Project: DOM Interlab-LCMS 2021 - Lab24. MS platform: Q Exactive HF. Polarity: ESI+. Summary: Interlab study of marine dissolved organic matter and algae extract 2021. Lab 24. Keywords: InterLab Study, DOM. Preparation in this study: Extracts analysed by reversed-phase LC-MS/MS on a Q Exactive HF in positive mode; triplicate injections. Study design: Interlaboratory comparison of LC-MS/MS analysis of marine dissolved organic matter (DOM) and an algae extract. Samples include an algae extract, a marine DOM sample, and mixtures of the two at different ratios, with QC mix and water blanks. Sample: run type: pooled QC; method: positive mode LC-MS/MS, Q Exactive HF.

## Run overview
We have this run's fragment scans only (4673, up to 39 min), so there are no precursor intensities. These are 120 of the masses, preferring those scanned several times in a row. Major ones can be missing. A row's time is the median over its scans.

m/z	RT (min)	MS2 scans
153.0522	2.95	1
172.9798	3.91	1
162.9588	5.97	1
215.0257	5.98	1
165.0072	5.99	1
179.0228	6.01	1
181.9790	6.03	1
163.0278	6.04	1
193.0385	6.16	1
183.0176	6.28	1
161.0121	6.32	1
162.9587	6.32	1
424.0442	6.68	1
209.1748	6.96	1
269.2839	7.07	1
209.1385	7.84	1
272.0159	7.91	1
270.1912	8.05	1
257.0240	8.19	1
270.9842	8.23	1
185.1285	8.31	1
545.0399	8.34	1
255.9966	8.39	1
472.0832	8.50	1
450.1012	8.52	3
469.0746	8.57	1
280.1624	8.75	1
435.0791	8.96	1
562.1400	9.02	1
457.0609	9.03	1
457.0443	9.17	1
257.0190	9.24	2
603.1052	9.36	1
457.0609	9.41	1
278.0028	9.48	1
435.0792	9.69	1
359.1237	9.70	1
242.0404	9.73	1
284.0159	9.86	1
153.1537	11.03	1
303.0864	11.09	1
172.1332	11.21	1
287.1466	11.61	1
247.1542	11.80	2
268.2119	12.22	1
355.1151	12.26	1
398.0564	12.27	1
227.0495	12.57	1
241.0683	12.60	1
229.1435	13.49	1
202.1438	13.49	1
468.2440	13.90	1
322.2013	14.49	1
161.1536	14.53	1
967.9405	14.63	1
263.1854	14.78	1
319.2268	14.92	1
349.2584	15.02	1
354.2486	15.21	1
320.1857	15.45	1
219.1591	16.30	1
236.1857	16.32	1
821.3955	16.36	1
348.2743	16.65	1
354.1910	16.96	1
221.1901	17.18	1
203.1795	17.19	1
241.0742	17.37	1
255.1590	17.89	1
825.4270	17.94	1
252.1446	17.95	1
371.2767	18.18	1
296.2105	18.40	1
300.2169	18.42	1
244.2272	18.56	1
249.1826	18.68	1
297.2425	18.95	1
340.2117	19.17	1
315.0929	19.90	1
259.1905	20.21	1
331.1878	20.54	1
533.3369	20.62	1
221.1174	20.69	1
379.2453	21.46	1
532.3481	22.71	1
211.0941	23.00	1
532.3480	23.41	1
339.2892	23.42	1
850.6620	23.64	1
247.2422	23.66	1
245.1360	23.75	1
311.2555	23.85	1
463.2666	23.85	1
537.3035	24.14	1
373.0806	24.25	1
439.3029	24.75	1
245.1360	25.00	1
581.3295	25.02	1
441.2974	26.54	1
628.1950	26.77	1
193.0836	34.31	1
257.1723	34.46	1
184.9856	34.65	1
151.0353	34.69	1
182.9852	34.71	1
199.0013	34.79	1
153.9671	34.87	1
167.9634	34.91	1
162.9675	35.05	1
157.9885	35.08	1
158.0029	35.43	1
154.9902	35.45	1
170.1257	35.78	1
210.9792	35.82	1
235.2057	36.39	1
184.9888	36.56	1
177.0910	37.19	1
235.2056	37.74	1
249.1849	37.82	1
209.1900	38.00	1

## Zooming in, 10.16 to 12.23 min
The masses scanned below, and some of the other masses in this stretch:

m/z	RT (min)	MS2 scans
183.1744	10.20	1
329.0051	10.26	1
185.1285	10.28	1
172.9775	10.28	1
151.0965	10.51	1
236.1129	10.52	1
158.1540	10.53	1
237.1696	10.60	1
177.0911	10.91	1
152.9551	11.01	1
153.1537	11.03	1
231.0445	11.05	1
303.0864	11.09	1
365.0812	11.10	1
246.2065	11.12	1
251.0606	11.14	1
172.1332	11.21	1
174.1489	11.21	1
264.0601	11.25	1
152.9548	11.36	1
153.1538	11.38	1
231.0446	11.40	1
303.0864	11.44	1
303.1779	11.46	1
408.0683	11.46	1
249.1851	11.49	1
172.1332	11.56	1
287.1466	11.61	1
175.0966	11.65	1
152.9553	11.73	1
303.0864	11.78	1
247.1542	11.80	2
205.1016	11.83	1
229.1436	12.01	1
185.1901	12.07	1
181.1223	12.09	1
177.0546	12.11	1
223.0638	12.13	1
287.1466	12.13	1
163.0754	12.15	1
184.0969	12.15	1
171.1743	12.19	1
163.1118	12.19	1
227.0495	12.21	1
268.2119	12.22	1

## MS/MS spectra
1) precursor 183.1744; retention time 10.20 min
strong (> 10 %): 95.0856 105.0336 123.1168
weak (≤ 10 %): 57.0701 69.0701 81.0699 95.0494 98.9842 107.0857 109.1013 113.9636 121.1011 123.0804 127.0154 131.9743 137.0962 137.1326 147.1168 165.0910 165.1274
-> Ion C12H23O+, likely [M+H]+ of C12H22O; structure open. Some main peaks are unassigned, so the spectrum may be mixed.

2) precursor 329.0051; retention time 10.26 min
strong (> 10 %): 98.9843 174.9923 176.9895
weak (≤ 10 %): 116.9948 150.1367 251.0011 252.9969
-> Tentative composition C9H19Cl3O4P+. Confidence 0.85. Class: Organic phosphoric acids and derivatives. What was isolated is the M+2 isotope of that ion.

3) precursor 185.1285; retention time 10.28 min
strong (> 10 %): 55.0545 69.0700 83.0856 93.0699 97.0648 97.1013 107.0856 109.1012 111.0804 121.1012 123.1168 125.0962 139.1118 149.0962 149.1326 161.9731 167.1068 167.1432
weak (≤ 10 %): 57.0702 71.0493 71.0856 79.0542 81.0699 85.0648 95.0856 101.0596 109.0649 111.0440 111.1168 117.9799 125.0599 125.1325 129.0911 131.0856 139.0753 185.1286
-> Ion C9H17N2O2+, likely [M+H]+ of C9H16N2O2; structure open. Confidence 0.77.
Annotated peaks:
- 55.0545 = C4H7+
- 57.0702 = C4H9+
- 69.0700 = C5H9+
- 71.0493 = C4H7O+
- 71.0856 = C5H11+
- 81.0699 = C6H9+
- 83.0856 = C6H11+
- 85.0648 = C5H9O+
- 93.0699 = C7H9+ (loss of C2H8N2O2)
- 95.0856 = C7H11+ (loss of C2H6N2O2)
- 97.0648 = C6H9O+ (loss of C3H8N2O)
- 97.1013 = C7H13+ (loss of C2H4N2O2)
- 101.0596 = C5H9O2+ (loss of C4H8N2)
- 107.0856 = C8H11+ (loss of CH6N2O2)
- 109.0649 = C7H9O+ (loss of C2H8N2O)
- 109.1012 = C8H13+ (loss of CH4N2O2)
- 111.0440 = C6H7O2+ (loss of C3H10N2)
- 111.0804 = C7H11O+ (loss of C2H6N2O)
- 111.1168 = C8H15+ (loss of CH2N2O2)
- 125.0599 = C7H9O2+ (loss of C2H8N2)
- 125.0962 = C8H13O+ (loss of CH4N2O)
- 139.0753 = C8H11O2+ (loss of CH6N2)
- 185.1286 = C9H17N2O2+ precursor

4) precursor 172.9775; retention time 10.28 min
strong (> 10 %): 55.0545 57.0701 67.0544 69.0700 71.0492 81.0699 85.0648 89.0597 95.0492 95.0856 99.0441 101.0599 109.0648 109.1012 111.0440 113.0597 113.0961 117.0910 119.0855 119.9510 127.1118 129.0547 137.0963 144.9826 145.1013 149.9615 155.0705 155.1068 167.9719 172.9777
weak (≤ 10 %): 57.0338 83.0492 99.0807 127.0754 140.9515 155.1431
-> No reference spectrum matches. No confident formula. Precursor loses CO to 144.9826.

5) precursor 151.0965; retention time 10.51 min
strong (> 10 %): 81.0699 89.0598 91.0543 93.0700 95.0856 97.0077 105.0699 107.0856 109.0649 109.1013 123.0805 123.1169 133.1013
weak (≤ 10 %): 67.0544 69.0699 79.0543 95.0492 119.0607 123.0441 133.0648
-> Ion C6H15O4+, likely [M+H]+ of C6H14O4; structure open. Some main peaks are unassigned, so the spectrum may be mixed.

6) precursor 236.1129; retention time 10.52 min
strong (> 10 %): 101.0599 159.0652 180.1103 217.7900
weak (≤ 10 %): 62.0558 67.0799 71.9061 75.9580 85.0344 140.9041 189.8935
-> Tentative composition C9H18NO6+. A better scan would help confirm this. Confidence 0.78.
Annotated peaks:
- 101.0599 = C5H9O2+
- 159.0652 = C7H11O4+ (loss of C2H7NO2)
Ranked candidates for C9H14O6 [M+NH4]+:
- triacetin, CC(=O)OCC(COC(C)=O)OC(C)=O (24%)
- something else (76%)

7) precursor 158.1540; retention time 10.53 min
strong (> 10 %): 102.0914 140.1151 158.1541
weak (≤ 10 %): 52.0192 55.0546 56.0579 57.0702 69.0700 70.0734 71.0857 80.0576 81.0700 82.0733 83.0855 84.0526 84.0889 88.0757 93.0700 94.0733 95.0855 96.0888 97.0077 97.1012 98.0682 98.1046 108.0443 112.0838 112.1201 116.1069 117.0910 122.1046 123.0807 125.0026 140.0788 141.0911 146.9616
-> Ion C9H20NO+, likely [M+H]+ of C9H19NO; structure open.

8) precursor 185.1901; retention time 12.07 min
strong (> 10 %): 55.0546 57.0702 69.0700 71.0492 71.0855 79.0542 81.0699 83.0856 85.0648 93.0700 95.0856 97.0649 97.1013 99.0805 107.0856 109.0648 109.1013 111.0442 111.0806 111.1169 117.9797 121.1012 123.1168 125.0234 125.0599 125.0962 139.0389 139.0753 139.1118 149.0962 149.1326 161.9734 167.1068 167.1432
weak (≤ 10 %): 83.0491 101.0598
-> Ion C12H25O+, likely [M+H]+ of C12H24O; structure open. Some main peaks are unassigned, so the spectrum may be mixed.

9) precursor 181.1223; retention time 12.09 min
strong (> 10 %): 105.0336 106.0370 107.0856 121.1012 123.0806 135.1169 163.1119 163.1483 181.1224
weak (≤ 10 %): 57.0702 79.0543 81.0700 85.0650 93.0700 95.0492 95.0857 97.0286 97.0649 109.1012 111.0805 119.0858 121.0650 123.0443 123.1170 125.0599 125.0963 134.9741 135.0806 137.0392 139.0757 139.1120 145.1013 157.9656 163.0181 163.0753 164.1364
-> Ion C11H17O2+, likely [M+H]+ of C11H16O2; structure open. Confidence 0.74.
Annotated peaks:
- 57.0702 = C4H9+
- 79.0543 = C6H7+
- 81.0700 = C6H9+
- 85.0650 = C5H9O+ (loss of C6H8O)
- 93.0700 = C7H9+ (loss of C4H8O2)
- 95.0492 = C6H7O+ (loss of C5H10O)
- 95.0857 = C7H11+ (loss of C4H6O2)
- 97.0286 = C5H5O2+ (loss of C6H12)
- 97.0649 = C6H9O+ (loss of C5H8O)
- 107.0856 = C8H11+ (loss of C3H6O2)
- 109.1012 = C8H13+ (loss of C3H4O2)
- 111.0805 = C7H11O+ (loss of C4H6O)
- 119.0858 = C9H11+ (loss of C2H6O2)
- 121.0650 = C8H9O+ (loss of C3H8O)
- 121.1012 = C9H13+ (loss of C2H4O2)
- 123.0443 = C7H7O2+ (loss of C4H10)
- 123.0806 = C8H11O+ (loss of C3H6O)
- 123.1170 = C9H15+ (loss of C2H2O2)
- 125.0599 = C7H9O2+ (loss of C4H8)
- 125.0963 = C8H13O+ (loss of C3H4O)
- 135.0806 = C9H11O+ (loss of C2H6O)
- 135.1169 = C10H15+ (loss of CH2O2)
- 139.0757 = C8H11O2+ (loss of C3H6)
- 139.1120 = C9H15O+ (loss of C2H2O)
- 145.1013 = C11H13+ (loss of 2 H2O)
- 163.1119 = C11H15O+ (loss of H2O)
- 181.1224 = C11H17O2+ precursor

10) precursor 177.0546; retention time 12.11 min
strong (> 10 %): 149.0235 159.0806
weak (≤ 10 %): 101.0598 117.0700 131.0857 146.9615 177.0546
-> [M+H-H2O]+ of C10H10O4; a weak lead is Monoethyl phthalate, CCOC(=O)c1ccccc1C(=O)O or something close to it. Confidence 0.61.
Annotated peaks:
- 149.0235 = C8H5O3+ (loss of C2H4)
- 177.0546 = C10H9O3+ precursor
Ranked candidates for C10H10O4 [M+H-H2O]+:
- Monoethyl phthalate, CCOC(=O)c1ccccc1C(=O)O (27%)
- something else (73%)

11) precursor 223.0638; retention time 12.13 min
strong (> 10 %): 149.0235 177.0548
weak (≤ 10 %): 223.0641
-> Reads as calcium adduct ion (CaC10H15O3+). Confidence 0.57.

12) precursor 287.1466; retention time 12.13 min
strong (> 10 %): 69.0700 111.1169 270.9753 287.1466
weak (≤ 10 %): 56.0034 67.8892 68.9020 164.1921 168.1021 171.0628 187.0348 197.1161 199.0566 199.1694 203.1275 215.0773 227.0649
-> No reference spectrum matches. No confident formula. Low-mass fragments fit 111.1169 C8H15+, 69.0700 C5H9+.

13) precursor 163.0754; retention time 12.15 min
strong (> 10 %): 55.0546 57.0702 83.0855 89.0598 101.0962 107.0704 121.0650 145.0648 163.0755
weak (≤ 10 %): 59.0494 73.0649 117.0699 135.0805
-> Composition C10H11O2+; not identified further.

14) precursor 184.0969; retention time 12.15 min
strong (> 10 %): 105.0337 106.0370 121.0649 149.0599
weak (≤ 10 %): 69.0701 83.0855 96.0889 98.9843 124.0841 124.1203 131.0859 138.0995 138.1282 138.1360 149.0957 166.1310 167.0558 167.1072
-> Ion C9H14NO3+, likely [M+NH4]+ of C9H10O3; structure open. Confidence 0.85.
Annotated peaks:
- 83.0855 = C6H11+
- 105.0337 = C7H5O+
- 121.0649 = C8H9O+ (loss of CH5NO2)
- 149.0599 = C9H9O2+ (loss of H2O + NH3)

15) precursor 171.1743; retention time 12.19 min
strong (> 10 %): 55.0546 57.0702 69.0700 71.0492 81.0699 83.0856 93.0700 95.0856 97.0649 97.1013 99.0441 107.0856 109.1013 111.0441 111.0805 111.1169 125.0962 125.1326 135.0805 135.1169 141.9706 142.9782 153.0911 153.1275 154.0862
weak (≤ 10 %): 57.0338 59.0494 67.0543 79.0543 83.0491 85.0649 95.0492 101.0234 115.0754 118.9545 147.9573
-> Ion C11H23O+, likely [M+H]+ of C11H22O; structure open. Some main peaks are unassigned, so the spectrum may be mixed.

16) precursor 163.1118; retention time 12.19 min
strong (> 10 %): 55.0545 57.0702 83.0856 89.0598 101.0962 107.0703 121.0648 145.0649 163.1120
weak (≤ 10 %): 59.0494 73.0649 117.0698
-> Composition C11H15O+; not identified further.

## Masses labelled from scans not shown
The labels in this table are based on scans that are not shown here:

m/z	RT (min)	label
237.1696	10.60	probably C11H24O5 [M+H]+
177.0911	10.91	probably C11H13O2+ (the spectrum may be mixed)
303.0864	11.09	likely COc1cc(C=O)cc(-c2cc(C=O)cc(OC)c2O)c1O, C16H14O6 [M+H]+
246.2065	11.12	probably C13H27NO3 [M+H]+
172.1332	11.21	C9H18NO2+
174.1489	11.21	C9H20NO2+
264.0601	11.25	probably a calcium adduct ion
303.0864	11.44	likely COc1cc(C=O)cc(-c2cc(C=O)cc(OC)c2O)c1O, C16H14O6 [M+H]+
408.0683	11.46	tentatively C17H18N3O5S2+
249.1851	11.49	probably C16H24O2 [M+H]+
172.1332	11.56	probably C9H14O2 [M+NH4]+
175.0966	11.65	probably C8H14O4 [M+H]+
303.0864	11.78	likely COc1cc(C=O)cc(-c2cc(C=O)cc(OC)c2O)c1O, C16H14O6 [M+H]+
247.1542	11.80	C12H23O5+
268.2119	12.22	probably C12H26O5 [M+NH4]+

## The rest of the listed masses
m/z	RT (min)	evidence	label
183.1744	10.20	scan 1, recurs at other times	probably C12H22O [M+H]+ (the spectrum may be mixed) (perhaps background, or a peak's tail)
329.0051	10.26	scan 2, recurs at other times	perhaps an isotope peak of C9H19Cl3O4P+ (perhaps background, or a peak's tail)
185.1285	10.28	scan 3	probably C9H16N2O2 [M+H]+
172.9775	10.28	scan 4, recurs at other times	no label (perhaps background, or a peak's tail)
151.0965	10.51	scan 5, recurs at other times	probably C6H14O4 [M+H]+ (the spectrum may be mixed) (perhaps background, or a peak's tail)
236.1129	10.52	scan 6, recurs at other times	tentatively C9H18NO6+ (perhaps background, or a peak's tail)
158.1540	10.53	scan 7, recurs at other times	probably C9H19NO [M+H]+ (perhaps background, or a peak's tail)
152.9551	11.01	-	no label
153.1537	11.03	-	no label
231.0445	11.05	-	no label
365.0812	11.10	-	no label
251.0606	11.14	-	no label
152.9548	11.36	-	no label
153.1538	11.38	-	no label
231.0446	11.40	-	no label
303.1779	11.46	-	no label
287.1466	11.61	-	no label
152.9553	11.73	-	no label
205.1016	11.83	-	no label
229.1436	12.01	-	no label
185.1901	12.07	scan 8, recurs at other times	probably C12H24O [M+H]+ (the spectrum may be mixed) (perhaps background, or a peak's tail)
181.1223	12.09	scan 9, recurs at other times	probably C11H16O2 [M+H]+ (perhaps background, or a peak's tail)
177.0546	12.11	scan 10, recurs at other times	tentatively Monoethyl phthalate or an isomer, C10H10O4 [M+H-H2O]+, usually a lab contaminant (perhaps background, or a peak's tail)
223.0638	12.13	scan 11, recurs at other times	probably a calcium adduct ion (perhaps background, or a peak's tail)
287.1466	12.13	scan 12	no label
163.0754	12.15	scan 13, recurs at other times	probably C10H11O2+ (perhaps background, or a peak's tail)
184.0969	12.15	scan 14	probably C9H10O3 [M+NH4]+
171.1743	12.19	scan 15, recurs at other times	probably C11H22O [M+H]+ (the spectrum may be mixed) (perhaps background, or a peak's tail)
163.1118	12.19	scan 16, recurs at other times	probably C11H15O+ (perhaps background, or a peak's tail)
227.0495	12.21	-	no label